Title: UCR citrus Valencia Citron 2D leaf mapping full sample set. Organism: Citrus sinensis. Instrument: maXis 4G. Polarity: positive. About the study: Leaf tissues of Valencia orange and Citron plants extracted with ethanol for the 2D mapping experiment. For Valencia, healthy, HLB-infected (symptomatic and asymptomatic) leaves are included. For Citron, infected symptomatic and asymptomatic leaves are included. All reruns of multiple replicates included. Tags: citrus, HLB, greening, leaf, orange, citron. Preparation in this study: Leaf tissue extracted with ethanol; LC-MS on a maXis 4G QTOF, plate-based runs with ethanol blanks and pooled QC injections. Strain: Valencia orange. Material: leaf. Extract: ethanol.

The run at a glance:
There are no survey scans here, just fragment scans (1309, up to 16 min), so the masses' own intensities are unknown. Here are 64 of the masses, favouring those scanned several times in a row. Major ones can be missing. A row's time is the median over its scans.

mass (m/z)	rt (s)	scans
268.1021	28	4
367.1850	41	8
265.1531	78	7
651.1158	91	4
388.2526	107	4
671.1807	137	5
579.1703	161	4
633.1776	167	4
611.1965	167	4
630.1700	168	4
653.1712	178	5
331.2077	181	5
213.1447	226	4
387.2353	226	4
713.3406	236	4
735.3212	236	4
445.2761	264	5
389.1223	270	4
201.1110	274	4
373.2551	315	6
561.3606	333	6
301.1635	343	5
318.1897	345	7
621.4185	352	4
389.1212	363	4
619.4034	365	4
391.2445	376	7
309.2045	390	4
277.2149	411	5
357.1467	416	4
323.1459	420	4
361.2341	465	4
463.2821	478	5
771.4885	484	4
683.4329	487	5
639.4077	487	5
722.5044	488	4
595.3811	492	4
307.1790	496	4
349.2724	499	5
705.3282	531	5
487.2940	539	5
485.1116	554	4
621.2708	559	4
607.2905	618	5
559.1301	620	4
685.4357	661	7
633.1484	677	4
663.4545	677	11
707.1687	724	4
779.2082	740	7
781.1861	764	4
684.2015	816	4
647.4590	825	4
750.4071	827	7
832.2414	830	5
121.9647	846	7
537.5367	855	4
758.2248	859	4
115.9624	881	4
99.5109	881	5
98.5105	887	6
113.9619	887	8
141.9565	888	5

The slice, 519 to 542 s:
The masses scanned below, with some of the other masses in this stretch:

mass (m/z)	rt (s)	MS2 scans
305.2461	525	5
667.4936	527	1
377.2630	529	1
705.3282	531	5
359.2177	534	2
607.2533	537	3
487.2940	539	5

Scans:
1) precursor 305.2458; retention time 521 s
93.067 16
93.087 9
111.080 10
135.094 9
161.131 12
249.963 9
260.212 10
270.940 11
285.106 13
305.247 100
Ion formula C20H33O2+; adduct and structure open. A better scan would help confirm this.

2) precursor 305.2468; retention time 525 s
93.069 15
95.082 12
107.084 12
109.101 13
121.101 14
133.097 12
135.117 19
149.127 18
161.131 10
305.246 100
Ion formula C20H33O2+; adduct and structure open.

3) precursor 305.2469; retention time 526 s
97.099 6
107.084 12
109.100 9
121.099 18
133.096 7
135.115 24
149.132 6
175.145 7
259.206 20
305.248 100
Ion formula C20H33O2+; adduct and structure open.

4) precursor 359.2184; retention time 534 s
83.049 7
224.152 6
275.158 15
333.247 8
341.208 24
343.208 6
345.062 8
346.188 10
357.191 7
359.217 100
Best ion formula, uncertain: C20H32NaO4+.

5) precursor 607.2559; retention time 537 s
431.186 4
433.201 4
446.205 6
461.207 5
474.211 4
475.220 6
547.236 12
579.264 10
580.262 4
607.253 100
Best ion formula, uncertain: C35H35N4O6+. A better scan would help confirm this. Confidence 0.79.
Fragment ions: 446.205: C26H28N3O4+ | 475.220: C28H31N2O5+ | 547.236: C33H31N4O4+ (loss of C2H4O2) | 607.253: precursor

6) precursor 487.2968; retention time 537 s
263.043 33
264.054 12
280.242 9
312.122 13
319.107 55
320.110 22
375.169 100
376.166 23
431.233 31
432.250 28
Likely formula C29H43O4P ([M+H]+, ion C29H44O4P+). A better scan would help confirm this. Confidence 0.81.
Fragment ions: 319.107: C17H20O4P+ | 375.169: C21H28O4P+ | 431.233: C25H36O4P+ (loss of C4H8)
Candidates for C29H43O4P [M+H]+, with the chance of each: CC(C)(C)c1cc2c(c(C(C)(C)C)c1)OP(=O)(O)Oc1c(cc(C(C)(C)C)cc1C(C)(C)C)C2 (0.33) | none of these (0.67)

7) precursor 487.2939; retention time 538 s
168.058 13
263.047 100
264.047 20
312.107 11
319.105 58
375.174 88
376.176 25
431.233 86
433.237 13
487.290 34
Best ion formula, uncertain: C29H44O4P+. A better scan would help confirm this.

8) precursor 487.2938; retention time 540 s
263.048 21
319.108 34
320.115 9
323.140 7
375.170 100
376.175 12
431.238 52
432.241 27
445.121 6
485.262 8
Likely formula C29H43O4P ([M+H]+, ion C29H44O4P+). A better scan would help confirm this. Confidence 0.81.
Fragment ions: 319.108: C17H20O4P+ | 323.140: C17H24O4P+ | 375.170: C21H28O4P+
Candidates for C29H43O4P [M+H]+, with the chance of each: CC(C)(C)c1cc2c(c(C(C)(C)C)c1)OP(=O)(O)Oc1c(cc(C(C)(C)C)cc1C(C)(C)C)C2 (0.33) | none of these (0.67)

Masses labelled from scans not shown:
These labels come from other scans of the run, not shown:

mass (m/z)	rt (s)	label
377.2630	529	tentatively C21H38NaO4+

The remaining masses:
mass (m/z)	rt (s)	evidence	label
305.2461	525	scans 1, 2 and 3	probably C20H33O2+
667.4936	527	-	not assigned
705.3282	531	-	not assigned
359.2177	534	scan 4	tentatively C20H32NaO4+
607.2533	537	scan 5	tentatively C35H35N4O6+
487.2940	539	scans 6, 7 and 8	probably C29H43O4P [M+H]+